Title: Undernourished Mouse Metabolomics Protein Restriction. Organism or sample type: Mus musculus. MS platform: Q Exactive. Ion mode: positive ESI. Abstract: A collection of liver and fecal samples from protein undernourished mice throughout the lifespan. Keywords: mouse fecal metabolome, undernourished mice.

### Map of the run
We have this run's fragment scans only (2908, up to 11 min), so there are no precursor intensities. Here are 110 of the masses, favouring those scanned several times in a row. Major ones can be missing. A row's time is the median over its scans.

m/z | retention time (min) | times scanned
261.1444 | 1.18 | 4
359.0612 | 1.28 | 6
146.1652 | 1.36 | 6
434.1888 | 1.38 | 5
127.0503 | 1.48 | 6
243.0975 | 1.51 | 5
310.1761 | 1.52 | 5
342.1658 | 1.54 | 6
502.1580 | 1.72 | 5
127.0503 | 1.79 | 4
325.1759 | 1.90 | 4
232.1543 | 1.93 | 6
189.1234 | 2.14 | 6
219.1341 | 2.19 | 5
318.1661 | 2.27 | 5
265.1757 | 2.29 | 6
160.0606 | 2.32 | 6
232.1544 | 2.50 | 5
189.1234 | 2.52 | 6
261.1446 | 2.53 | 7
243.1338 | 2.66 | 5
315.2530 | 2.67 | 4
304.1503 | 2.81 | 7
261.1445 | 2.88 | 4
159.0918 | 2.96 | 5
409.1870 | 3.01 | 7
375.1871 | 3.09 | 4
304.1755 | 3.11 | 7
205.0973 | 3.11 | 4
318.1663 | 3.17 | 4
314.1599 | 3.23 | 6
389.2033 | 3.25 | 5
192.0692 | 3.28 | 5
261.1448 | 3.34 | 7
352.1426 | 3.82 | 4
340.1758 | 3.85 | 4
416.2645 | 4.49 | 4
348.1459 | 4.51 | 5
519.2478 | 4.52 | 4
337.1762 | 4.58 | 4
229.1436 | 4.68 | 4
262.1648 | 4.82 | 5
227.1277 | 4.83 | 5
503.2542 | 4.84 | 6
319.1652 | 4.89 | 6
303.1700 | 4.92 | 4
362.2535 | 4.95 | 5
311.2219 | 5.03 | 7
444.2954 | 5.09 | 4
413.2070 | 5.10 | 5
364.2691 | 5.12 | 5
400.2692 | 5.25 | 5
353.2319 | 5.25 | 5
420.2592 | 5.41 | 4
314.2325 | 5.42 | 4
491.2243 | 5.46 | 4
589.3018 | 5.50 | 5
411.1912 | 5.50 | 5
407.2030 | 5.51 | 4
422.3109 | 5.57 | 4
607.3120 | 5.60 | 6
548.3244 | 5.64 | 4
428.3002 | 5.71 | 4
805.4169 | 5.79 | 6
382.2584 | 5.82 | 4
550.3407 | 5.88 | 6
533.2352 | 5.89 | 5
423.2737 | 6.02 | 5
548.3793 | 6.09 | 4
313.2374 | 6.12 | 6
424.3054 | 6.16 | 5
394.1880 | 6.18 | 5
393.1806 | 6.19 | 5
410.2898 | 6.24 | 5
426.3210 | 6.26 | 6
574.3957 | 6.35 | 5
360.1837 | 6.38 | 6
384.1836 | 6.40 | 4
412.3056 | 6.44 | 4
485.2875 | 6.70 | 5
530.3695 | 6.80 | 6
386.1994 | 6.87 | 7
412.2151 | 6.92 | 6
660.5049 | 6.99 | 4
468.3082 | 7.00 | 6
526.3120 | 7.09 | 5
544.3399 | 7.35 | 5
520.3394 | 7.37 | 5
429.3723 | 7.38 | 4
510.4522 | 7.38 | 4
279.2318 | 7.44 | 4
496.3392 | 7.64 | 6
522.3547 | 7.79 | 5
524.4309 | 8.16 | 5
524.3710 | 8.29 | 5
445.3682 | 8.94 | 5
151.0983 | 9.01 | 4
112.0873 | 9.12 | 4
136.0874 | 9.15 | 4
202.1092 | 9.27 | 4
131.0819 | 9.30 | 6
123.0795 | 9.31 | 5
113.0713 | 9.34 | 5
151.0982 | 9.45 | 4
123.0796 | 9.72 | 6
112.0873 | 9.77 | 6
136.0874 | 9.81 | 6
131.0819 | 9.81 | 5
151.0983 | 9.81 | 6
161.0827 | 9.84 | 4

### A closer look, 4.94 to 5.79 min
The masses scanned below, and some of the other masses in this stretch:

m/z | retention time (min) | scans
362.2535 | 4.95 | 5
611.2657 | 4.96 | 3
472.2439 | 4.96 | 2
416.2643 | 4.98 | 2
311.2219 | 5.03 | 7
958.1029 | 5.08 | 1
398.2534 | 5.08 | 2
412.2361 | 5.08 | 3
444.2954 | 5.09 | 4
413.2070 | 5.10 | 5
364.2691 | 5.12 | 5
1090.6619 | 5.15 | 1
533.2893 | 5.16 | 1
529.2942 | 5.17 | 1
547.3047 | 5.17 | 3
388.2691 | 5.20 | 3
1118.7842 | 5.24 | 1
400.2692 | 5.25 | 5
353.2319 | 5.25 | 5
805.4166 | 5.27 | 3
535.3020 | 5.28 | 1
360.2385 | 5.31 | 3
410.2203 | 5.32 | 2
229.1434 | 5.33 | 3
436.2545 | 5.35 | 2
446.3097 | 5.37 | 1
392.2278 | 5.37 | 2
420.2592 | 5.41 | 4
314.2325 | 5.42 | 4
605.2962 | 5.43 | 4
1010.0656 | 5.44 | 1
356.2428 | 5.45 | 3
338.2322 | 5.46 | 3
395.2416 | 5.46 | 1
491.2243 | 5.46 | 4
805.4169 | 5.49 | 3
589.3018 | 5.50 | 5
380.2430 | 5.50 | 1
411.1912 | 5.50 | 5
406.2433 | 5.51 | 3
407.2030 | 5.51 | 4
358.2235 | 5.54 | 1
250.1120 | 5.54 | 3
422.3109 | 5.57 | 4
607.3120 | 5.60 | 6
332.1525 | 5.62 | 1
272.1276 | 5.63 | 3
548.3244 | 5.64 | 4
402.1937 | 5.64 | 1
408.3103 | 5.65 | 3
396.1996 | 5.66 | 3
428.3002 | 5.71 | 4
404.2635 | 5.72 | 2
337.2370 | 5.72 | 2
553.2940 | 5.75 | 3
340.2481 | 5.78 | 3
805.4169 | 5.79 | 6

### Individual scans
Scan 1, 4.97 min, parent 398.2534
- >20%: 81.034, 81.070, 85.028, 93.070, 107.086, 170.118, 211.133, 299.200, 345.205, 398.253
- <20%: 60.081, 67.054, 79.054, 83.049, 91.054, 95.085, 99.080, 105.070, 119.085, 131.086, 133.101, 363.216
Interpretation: CAR 14:3;O2, C21H35NO6, [M+H]+; acylcarnitine by its class-specific fragments. The places of the oxygens and of any double bond are not determined.
Peak assignments: 60.081 = C3H10N+ | 67.054 = C5H7+ | 79.054 = C6H7+ | 81.034 = C5H5O+ | 81.070 = C6H9+ | 83.049 = C5H7O+ | 85.028 = C4H5O2+ | 91.054 = C7H7+ | 93.070 = C7H9+ | 95.085 = C7H11+ | 99.080 = C6H11O+ | 105.070 = C8H9+ | 107.086 = C8H11+ | 119.085 = C9H11+ | 131.086 = C10H11+ | 133.101 = C10H13+ | 170.118 = C9H16NO2+ | 211.133 = C12H19O3+ | 299.200 = C20H27O2+ | 345.205 = C21H29O4+ (loss of 2 H2O + NH3) | 363.216 = C21H31O5+ (loss of H2O + NH3) | 398.253 = C21H36NO6+ (precursor)

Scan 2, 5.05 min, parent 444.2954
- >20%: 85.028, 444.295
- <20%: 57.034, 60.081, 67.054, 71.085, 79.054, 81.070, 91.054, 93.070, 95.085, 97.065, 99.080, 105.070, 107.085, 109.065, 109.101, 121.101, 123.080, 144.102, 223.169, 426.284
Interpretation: Ion C23H42NO7+, likely [M+H]+ of C23H41NO7; structure open. Likely class: Fatty Acyls.
Peak assignments: 57.034 = C3H5O+ | 60.081 = C3H10N+ | 67.054 = C5H7+ | 71.085 = C5H11+ | 79.054 = C6H7+ | 81.070 = C6H9+ | 85.028 = C4H5O2+ | 91.054 = C7H7+ | 93.070 = C7H9+ | 95.085 = C7H11+ | 97.065 = C6H9O+ | 99.080 = C6H11O+ | 105.070 = C8H9+ | 107.085 = C8H11+ | 109.065 = C7H9O+ | 109.101 = C8H13+ | 121.101 = C9H13+ | 123.080 = C8H11O+ | 144.102 = C7H14NO2+ | 223.169 = C14H23O2+ | 426.284 = C23H40NO6+ (loss of H2O) | 444.295 = C23H42NO7+ (precursor)

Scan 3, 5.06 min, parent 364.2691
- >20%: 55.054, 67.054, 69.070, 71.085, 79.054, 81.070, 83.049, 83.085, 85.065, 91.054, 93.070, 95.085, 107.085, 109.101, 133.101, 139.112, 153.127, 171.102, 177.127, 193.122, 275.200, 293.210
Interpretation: Ion C18H38NO6+, likely [M+NH4]+ of C18H34O6; structure open.
Peak assignments: 55.054 = C4H7+ | 67.054 = C5H7+ | 69.070 = C5H9+ | 71.085 = C5H11+ | 79.054 = C6H7+ | 81.070 = C6H9+ | 83.049 = C5H7O+ | 83.085 = C6H11+ | 85.065 = C5H9O+ | 91.054 = C7H7+ | 93.070 = C7H9+ | 95.085 = C7H11+ | 107.085 = C8H11+ | 109.101 = C8H13+ | 133.101 = C10H13+ | 139.112 = C9H15O+ | 153.127 = C10H17O+ | 171.102 = C9H15O3+ | 177.127 = C12H17O+ | 193.122 = C12H17O2+ | 275.200 = C18H27O2+ | 293.210 = C18H29O3+

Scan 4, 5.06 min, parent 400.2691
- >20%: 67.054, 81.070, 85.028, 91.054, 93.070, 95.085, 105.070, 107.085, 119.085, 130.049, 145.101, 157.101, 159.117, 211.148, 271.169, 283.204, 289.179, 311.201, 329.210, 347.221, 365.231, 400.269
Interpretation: Lipid: CAR 14:2;O2 (C21H37NO6, [M+H]+). Only the carbons, unsaturation and extra oxygens of the chain are known.
Peak assignments: 67.054 = C5H7+ | 81.070 = C6H9+ | 85.028 = C4H5O2+ | 91.054 = C7H7+ | 93.070 = C7H9+ | 95.085 = C7H11+ | 105.070 = C8H9+ | 107.085 = C8H11+ | 119.085 = C9H11+ | 130.049 = C5H8NO3+ | 145.101 = C11H13+ | 157.101 = C12H13+ | 159.117 = C12H15+ | 211.148 = C16H19+ | 271.169 = C18H23O2+ | 289.179 = C18H25O3+ | 311.201 = C21H27O2+ | 329.210 = C21H29O3+ | 347.221 = C21H31O4+ (loss of 2 H2O + NH3) | 365.231 = C21H33O5+ (loss of H2O + NH3) | 400.269 = C21H38NO6+ (precursor)

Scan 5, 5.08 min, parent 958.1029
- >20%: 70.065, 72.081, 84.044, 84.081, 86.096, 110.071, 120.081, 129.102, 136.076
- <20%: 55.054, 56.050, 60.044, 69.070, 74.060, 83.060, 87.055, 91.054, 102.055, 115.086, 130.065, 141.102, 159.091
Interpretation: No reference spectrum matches. No formula scored well. Small ions: 141.102 C7H13N2O+, 136.076 C8H10NO+, 130.065 C9H8N+, 129.102 C6H13N2O+, 120.081 C8H10N+, 115.086 C5H11N2O+, 110.071 C5H8N3+, 102.055 C4H8NO2+, 91.054 C7H7+, 87.055 C3H7N2O+, 86.096 C5H12N+, 84.081 C5H10N+, 84.044 C4H6NO+, 83.060 C4H7N2+, 74.060 C3H8NO+, 72.081 C4H10N+, 70.065 C4H8N+, 69.070 C5H9+, 60.044 C2H6NO+, 56.050 C3H6N+, 55.054 C4H7+.

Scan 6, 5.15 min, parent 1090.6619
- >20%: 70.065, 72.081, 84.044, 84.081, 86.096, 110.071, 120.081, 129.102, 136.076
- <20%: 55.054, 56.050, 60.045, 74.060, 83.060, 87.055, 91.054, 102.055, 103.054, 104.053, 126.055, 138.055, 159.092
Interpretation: Ion C50H100N5O16S2+, likely [2M+NH4]+ of C25H48N2O8S; structure open. This ion alone may not settle the call.
Peak assignments: 55.054 = C4H7+ | 56.050 = C3H6N+ | 60.045 = C2H6NO+ | 70.065 = C4H8N+ | 72.081 = C4H10N+ | 74.060 = C3H8NO+ | 83.060 = C4H7N2+ | 84.044 = C4H6NO+ | 84.081 = C5H10N+ | 86.096 = C5H12N+ | 87.055 = C3H7N2O+ | 91.054 = C7H7+ | 102.055 = C4H8NO2+ | 103.054 = C8H7+ | 104.053 = C4H10NS+ | 110.071 = C5H8N3+ | 120.081 = C8H10N+ | 126.055 = C6H8NO2+ | 129.102 = C6H13N2O+ | 136.076 = C8H10NO+ | 138.055 = C7H8NO2+ | 159.092 = C10H11N2+

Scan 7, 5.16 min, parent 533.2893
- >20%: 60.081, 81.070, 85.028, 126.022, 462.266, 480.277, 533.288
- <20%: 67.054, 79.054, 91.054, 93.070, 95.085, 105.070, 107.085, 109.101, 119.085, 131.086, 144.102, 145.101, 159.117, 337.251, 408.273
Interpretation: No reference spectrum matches. Formula candidates: C25H45N2O8S+ 0.20. Small ions: 159.117 C12H15+, 145.101 C11H13+, 144.102 C7H14NO2+, 131.086 C10H11+, 119.085 C9H11+, 109.101 C8H13+, 107.085 C8H11+, 105.070 C8H9+, 95.085 C7H11+, 93.070 C7H9+, 91.054 C7H7+, 85.028 C4H5O2+, 81.070 C6H9+, 79.054 C6H7+, 67.054 C5H7+, 60.081 C3H10N+.

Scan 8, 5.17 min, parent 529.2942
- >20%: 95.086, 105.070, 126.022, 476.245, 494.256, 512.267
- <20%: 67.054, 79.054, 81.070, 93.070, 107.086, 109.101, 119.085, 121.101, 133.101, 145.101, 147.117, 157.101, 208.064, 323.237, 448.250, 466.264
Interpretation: Ion C26H45N2O7S+, likely [M+NH4]+ of C26H41NO7S; structure open. Likely class: Steroids and steroid derivatives.
Peak assignments: 67.054 = C5H7+ | 79.054 = C6H7+ | 81.070 = C6H9+ | 93.070 = C7H9+ | 95.086 = C7H11+ | 105.070 = C8H9+ | 107.086 = C8H11+ | 109.101 = C8H13+ | 119.085 = C9H11+ | 121.101 = C9H13+ | 126.022 = C2H8NO3S+ | 133.101 = C10H13+ | 145.101 = C11H13+ | 147.117 = C11H15+ | 157.101 = C12H13+ | 208.064 = C7H14NO4S+ | 448.250 = C25H38NO4S+ | 466.264 = C25H40NO5S+ (loss of CH5NO2) | 476.245 = C26H38NO5S+ (loss of 2 H2O + NH3) | 494.256 = C26H40NO6S+ (loss of H2O + NH3) | 512.267 = C26H42NO7S+ (loss of NH3)

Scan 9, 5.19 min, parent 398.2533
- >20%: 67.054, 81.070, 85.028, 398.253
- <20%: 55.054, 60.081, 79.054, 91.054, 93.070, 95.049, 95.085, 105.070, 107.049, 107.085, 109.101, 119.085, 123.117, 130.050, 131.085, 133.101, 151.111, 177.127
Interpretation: Level 3: CAR 14:3;O2 | C21H35NO6 | [M+H]+.
Peak assignments: 55.054 = C4H7+ | 60.081 = C3H10N+ | 67.054 = C5H7+ | 79.054 = C6H7+ | 81.070 = C6H9+ | 85.028 = C4H5O2+ | 91.054 = C7H7+ | 93.070 = C7H9+ | 95.049 = C6H7O+ | 95.085 = C7H11+ | 105.070 = C8H9+ | 107.049 = C7H7O+ | 107.085 = C8H11+ | 109.101 = C8H13+ | 119.085 = C9H11+ | 123.117 = C9H15+ | 130.050 = C5H8NO3+ | 131.085 = C10H11+ | 133.101 = C10H13+ | 151.111 = C10H15O+ | 177.127 = C12H17O+ | 398.253 = C21H36NO6+ (precursor)

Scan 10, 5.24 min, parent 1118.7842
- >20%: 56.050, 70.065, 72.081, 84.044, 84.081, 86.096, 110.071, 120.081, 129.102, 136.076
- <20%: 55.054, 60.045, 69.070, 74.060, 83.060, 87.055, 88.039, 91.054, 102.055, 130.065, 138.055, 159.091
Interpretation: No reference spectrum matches. No formula scored well. Small ions: 159.091 C10H11N2+, 138.055 C7H8NO2+, 136.076 C8H10NO+, 130.065 C9H8N+, 129.102 C6H13N2O+, 120.081 C8H10N+, 110.071 C5H8N3+, 102.055 C4H8NO2+, 91.054 C7H7+, 88.039 C3H6NO2+, 87.055 C3H7N2O+, 86.096 C5H12N+, 84.081 C5H10N+, 84.044 C4H6NO+, 83.060 C4H7N2+, 74.060 C3H8NO+, 72.081 C4H10N+, 70.065 C4H8N+, 69.070 C5H9+, 60.045 C2H6NO+, 56.050 C3H6N+, 55.054 C4H7+.

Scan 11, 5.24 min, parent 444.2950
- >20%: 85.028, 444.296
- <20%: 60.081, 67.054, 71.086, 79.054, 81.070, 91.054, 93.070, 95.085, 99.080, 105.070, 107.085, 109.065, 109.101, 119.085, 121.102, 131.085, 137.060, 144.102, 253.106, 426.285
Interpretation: Ion C23H42NO7+, likely [M+H]+ of C23H41NO7; structure open. Likely class: Fatty Acyls.
Peak assignments: 60.081 = C3H10N+ | 67.054 = C5H7+ | 71.086 = C5H11+ | 79.054 = C6H7+ | 81.070 = C6H9+ | 85.028 = C4H5O2+ | 91.054 = C7H7+ | 93.070 = C7H9+ | 95.085 = C7H11+ | 99.080 = C6H11O+ | 105.070 = C8H9+ | 107.085 = C8H11+ | 109.065 = C7H9O+ | 109.101 = C8H13+ | 119.085 = C9H11+ | 121.102 = C9H13+ | 131.085 = C10H11+ | 137.060 = C8H9O2+ | 144.102 = C7H14NO2+ | 426.285 = C23H40NO6+ (loss of H2O) | 444.296 = C23H42NO7+ (precursor)

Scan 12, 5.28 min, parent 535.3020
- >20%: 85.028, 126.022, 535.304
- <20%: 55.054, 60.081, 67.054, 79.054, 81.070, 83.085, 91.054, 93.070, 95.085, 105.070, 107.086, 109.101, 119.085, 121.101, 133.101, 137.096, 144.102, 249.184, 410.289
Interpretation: Ion C25H47N2O8S+, likely [M+H]+ of C25H46N2O8S; structure open.
Possible structures for C25H46N2O8S [M+H]+ (probability): C[N+](C)(C)CC(CC(=O)[O-])OC(=O)CCCCCCCC=CCCCCCC(=O)NCCS(=O)(=O)O (in silico), p=0.18 | none of these, p=0.82
Peak assignments: 55.054 = C4H7+ | 60.081 = C3H10N+ | 67.054 = C5H7+ | 79.054 = C6H7+ | 81.070 = C6H9+ | 83.085 = C6H11+ | 85.028 = C4H5O2+ | 91.054 = C7H7+ | 93.070 = C7H9+ | 95.085 = C7H11+ | 105.070 = C8H9+ | 107.086 = C8H11+ | 109.101 = C8H13+ | 119.085 = C9H11+ | 121.101 = C9H13+ | 126.022 = C2H8NO3S+ | 133.101 = C10H13+ | 137.096 = C9H13O+ | 144.102 = C7H14NO2+ | 249.184 = C16H25O2+ | 410.289 = C23H40NO5+ | 535.304 = C25H47N2O8S+ (precursor)

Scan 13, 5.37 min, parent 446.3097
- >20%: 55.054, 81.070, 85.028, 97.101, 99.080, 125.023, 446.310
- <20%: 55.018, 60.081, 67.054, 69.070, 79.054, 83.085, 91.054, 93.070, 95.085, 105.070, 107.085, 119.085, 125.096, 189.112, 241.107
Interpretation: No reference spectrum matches. Formula candidates: C23H44NO7+ 0.34. Small ions: 125.096 C8H13O+, 125.023 C6H5O3+, 119.085 C9H11+, 107.085 C8H11+, 105.070 C8H9+, 99.080 C6H11O+, 97.101 C7H13+, 95.085 C7H11+, 93.070 C7H9+, 91.054 C7H7+, 85.028 C4H5O2+, 83.085 C6H11+, 81.070 C6H9+, 79.054 C6H7+, 69.070 C5H9+, 67.054 C5H7+, 60.081 C3H10N+, 55.054 C4H7+, 55.018 C3H3O+.

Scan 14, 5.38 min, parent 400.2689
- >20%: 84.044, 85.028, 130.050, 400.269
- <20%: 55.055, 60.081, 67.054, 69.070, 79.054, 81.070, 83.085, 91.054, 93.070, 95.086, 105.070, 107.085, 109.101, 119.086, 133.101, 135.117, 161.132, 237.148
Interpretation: acylcarnitine; CAR 14:2;O2; C21H37NO6; [M+H]+.
Peak assignments: 55.055 = C4H7+ | 60.081 = C3H10N+ | 67.054 = C5H7+ | 69.070 = C5H9+ | 79.054 = C6H7+ | 81.070 = C6H9+ | 83.085 = C6H11+ | 84.044 = C4H6NO+ | 85.028 = C4H5O2+ | 91.054 = C7H7+ | 93.070 = C7H9+ | 95.086 = C7H11+ | 105.070 = C8H9+ | 107.085 = C8H11+ | 109.101 = C8H13+ | 119.086 = C9H11+ | 130.050 = C5H8NO3+ | 133.101 = C10H13+ | 135.117 = C10H15+ | 161.132 = C12H17+ | 237.148 = C14H21O3+ | 400.269 = C21H38NO6+ (precursor)

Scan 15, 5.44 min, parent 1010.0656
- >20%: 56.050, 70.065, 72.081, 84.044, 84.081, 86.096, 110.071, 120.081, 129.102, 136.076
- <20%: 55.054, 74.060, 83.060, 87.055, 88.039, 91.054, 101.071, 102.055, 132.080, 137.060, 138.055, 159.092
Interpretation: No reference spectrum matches. No formula scored well. Small ions: 159.092 C10H11N2+, 138.055 C7H8NO2+, 136.076 C8H10NO+, 132.080 C9H10N+, 129.102 C6H13N2O+, 120.081 C8H10N+, 110.071 C5H8N3+, 102.055 C4H8NO2+, 101.071 C4H9N2O+, 91.054 C7H7+, 88.039 C3H6NO2+, 87.055 C3H7N2O+, 86.096 C5H12N+, 84.081 C5H10N+, 84.044 C4H6NO+, 83.060 C4H7N2+, 74.060 C3H8NO+, 72.081 C4H10N+, 70.065 C4H8N+, 56.050 C3H6N+, 55.054 C4H7+.

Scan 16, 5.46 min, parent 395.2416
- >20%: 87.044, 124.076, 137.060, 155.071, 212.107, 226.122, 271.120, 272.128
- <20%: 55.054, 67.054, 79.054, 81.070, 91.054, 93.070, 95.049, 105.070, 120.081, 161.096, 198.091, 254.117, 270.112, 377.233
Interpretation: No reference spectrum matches. No formula scored well. Small ions: 155.071 C8H11O3+, 124.076 C7H10NO+, 120.081 C8H10N+, 105.070 C8H9+, 95.049 C6H7O+, 93.070 C7H9+, 91.054 C7H7+, 87.044 C4H7O2+, 81.070 C6H9+, 79.054 C6H7+, 67.054 C5H7+, 55.054 C4H7+.

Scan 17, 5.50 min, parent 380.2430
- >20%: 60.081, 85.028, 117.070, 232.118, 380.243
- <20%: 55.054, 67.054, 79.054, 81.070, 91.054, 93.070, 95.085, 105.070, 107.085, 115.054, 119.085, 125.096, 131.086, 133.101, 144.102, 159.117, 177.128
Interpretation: Lipid: CAR 14:4;O (C21H33NO5, [M+H]+).
Peak assignments: 60.081 = C3H10N+ | 67.054 = C5H7+ | 79.054 = C6H7+ | 81.070 = C6H9+ | 85.028 = C4H5O2+ | 91.054 = C7H7+ | 93.070 = C7H9+ | 95.085 = C7H11+ | 105.070 = C8H9+ | 107.085 = C8H11+ | 117.070 = C9H9+ | 131.086 = C10H11+ | 133.101 = C10H13+ | 144.102 = C7H14NO2+ | 159.117 = C12H15+ | 232.118 = C10H18NO5+ | 380.243 = C21H34NO5+ (precursor)

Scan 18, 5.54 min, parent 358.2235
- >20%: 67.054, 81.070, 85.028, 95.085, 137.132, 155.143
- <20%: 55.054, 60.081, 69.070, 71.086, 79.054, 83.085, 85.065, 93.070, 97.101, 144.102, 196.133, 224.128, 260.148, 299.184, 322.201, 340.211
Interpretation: Composition C18H32NO6+; not identified further. A better scan would help confirm this.
Peak assignments: 55.054 = C4H7+ | 60.081 = C3H10N+ | 67.054 = C5H7+ | 69.070 = C5H9+ | 79.054 = C6H7+ | 81.070 = C6H9+ | 83.085 = C6H11+ | 85.028 = C4H5O2+ | 95.085 = C7H11+ | 137.132 = C10H17+ | 144.102 = C7H14NO2+ | 155.143 = C10H19O+ | 224.128 = C12H18NO3+ | 299.184 = C16H27O5+ (loss of C2H5NO) | 322.201 = C18H28NO4+ (loss of 2 H2O)

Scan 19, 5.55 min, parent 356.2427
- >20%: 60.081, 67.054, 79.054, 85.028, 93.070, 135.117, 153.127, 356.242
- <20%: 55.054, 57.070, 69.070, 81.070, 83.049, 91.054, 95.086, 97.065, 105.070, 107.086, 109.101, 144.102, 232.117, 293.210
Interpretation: [M+H]+ of CAR 12:2;O, C19H33NO5 (rule-based lipid annotation). Only the carbons, unsaturation and extra oxygens of the chain are known.
Peak assignments: 55.054 = C4H7+ | 57.070 = C4H9+ | 60.081 = C3H10N+ | 67.054 = C5H7+ | 69.070 = C5H9+ | 79.054 = C6H7+ | 81.070 = C6H9+ | 83.049 = C5H7O+ | 85.028 = C4H5O2+ | 91.054 = C7H7+ | 93.070 = C7H9+ | 95.086 = C7H11+ | 97.065 = C6H9O+ | 105.070 = C8H9+ | 107.086 = C8H11+ | 109.101 = C8H13+ | 135.117 = C10H15+ | 144.102 = C7H14NO2+ | 153.127 = C10H17O+ | 232.117 = C10H18NO5+ | 293.210 = C18H29O3+ (loss of CH5NO2) | 356.242 = C19H34NO5+ (precursor)

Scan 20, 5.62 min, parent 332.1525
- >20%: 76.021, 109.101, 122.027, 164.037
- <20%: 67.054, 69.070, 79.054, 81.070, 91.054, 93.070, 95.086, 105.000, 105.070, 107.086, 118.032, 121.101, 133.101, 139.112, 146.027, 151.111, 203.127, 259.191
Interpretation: Ion C15H26NO5S+, likely [M+H]+ of C15H25NO5S; structure open. Likely class: Carboxylic acids and derivatives.
Peak assignments: 67.054 = C5H7+ | 69.070 = C5H9+ | 76.021 = C2H6NS+ | 79.054 = C6H7+ | 81.070 = C6H9+ | 91.054 = C7H7+ | 93.070 = C7H9+ | 95.086 = C7H11+ | 105.000 = C3H5O2S+ | 105.070 = C8H9+ | 107.086 = C8H11+ | 109.101 = C8H13+ | 118.032 = C4H8NOS+ | 121.101 = C9H13+ | 122.027 = C3H8NO2S+ | 133.101 = C10H13+ | 139.112 = C9H15O+ | 146.027 = C5H8NO2S+ | 151.111 = C10H15O+ | 164.037 = C5H10NO3S+ | 203.127 = C10H19O4+

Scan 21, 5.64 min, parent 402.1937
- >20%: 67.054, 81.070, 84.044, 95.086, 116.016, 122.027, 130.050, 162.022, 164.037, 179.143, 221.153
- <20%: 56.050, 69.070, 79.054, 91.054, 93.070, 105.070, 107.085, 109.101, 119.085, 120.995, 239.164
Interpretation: Composition C19H32NO6S+; not identified further. Likely class: Carboxylic acids and derivatives.
Peak assignments: 56.050 = C3H6N+ | 67.054 = C5H7+ | 69.070 = C5H9+ | 79.054 = C6H7+ | 81.070 = C6H9+ | 84.044 = C4H6NO+ | 91.054 = C7H7+ | 93.070 = C7H9+ | 95.086 = C7H11+ | 105.070 = C8H9+ | 107.085 = C8H11+ | 109.101 = C8H13+ | 116.016 = C4H6NOS+ | 119.085 = C9H11+ | 120.995 = C3H5O3S+ | 122.027 = C3H8NO2S+ | 130.050 = C5H8NO3+ | 162.022 = C5H8NO3S+ | 164.037 = C5H10NO3S+ | 179.143 = C12H19O+ | 221.153 = C14H21O2+ | 239.164 = C14H23O3+

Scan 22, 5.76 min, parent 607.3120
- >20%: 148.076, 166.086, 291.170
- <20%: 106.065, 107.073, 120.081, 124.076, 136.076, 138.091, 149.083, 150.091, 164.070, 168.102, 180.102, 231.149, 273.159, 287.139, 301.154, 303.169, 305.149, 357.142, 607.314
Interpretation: Composition C33H43N4O7+; not identified further. Likely class: Tetrapyrroles and derivatives.
Peak assignments: 106.065 = C7H8N+ | 148.076 = C9H10NO+ | 166.086 = C9H12NO2+ | 180.102 = C10H14NO2+ | 273.159 = C16H21N2O2+ | 291.170 = C16H23N2O3+ | 301.154 = C17H21N2O3+ | 303.169 = C17H23N2O3+ | 607.314 = C33H43N4O7+ (precursor)

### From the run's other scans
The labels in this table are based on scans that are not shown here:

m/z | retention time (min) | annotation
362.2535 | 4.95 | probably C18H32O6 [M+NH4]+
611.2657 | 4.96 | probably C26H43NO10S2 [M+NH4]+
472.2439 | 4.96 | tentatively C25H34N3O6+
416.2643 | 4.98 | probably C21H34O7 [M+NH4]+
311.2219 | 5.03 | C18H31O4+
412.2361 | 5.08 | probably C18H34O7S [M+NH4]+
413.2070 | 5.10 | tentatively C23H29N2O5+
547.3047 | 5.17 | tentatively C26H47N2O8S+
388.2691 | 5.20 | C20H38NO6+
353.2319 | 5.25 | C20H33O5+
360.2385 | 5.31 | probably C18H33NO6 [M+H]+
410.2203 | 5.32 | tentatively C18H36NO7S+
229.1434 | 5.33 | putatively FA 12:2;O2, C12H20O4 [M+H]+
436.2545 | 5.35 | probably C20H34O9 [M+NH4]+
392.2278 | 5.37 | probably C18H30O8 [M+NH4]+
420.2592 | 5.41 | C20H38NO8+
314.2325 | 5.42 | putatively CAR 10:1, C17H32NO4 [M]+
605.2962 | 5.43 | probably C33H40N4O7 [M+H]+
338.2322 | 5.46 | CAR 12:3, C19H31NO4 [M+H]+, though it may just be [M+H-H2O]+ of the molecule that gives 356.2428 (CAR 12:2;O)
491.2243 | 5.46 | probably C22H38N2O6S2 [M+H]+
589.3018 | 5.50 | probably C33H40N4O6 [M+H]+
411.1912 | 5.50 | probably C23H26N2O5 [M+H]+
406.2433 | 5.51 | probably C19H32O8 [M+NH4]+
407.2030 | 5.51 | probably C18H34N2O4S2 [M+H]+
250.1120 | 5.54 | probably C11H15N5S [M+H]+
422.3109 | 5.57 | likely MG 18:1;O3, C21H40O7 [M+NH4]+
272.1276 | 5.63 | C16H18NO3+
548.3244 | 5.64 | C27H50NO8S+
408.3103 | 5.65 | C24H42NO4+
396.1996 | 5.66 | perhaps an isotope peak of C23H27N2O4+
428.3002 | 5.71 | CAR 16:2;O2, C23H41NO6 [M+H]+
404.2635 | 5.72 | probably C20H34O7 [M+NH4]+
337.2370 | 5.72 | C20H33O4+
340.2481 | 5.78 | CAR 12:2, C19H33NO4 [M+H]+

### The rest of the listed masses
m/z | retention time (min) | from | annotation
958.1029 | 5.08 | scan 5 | not assigned
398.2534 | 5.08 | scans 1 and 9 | CAR 14:3;O2, C21H35NO6 [M+H]+
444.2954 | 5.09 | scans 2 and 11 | probably C23H41NO7 [M+H]+
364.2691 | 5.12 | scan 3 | probably C18H34O6 [M+NH4]+
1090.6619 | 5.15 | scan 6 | probably C25H48N2O8S [2M+NH4]+
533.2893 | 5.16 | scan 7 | not assigned
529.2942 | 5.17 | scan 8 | probably C26H41NO7S [M+NH4]+
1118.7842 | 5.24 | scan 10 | not assigned
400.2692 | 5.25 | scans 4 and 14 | CAR 14:2;O2, C21H37NO6 [M+H]+
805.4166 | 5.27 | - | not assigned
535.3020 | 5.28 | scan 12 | probably C25H46N2O8S [M+H]+
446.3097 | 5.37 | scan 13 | not assigned
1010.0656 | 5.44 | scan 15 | not assigned
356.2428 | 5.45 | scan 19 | CAR 12:2;O, C19H33NO5 [M+H]+
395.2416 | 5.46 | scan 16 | not assigned
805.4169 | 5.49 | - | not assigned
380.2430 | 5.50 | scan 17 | CAR 14:4;O, C21H33NO5 [M+H]+
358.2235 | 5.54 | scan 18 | probably C18H32NO6+
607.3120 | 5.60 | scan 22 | C33H43N4O7+
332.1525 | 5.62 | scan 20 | probably C15H25NO5S [M+H]+
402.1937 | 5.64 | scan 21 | C19H32NO6S+
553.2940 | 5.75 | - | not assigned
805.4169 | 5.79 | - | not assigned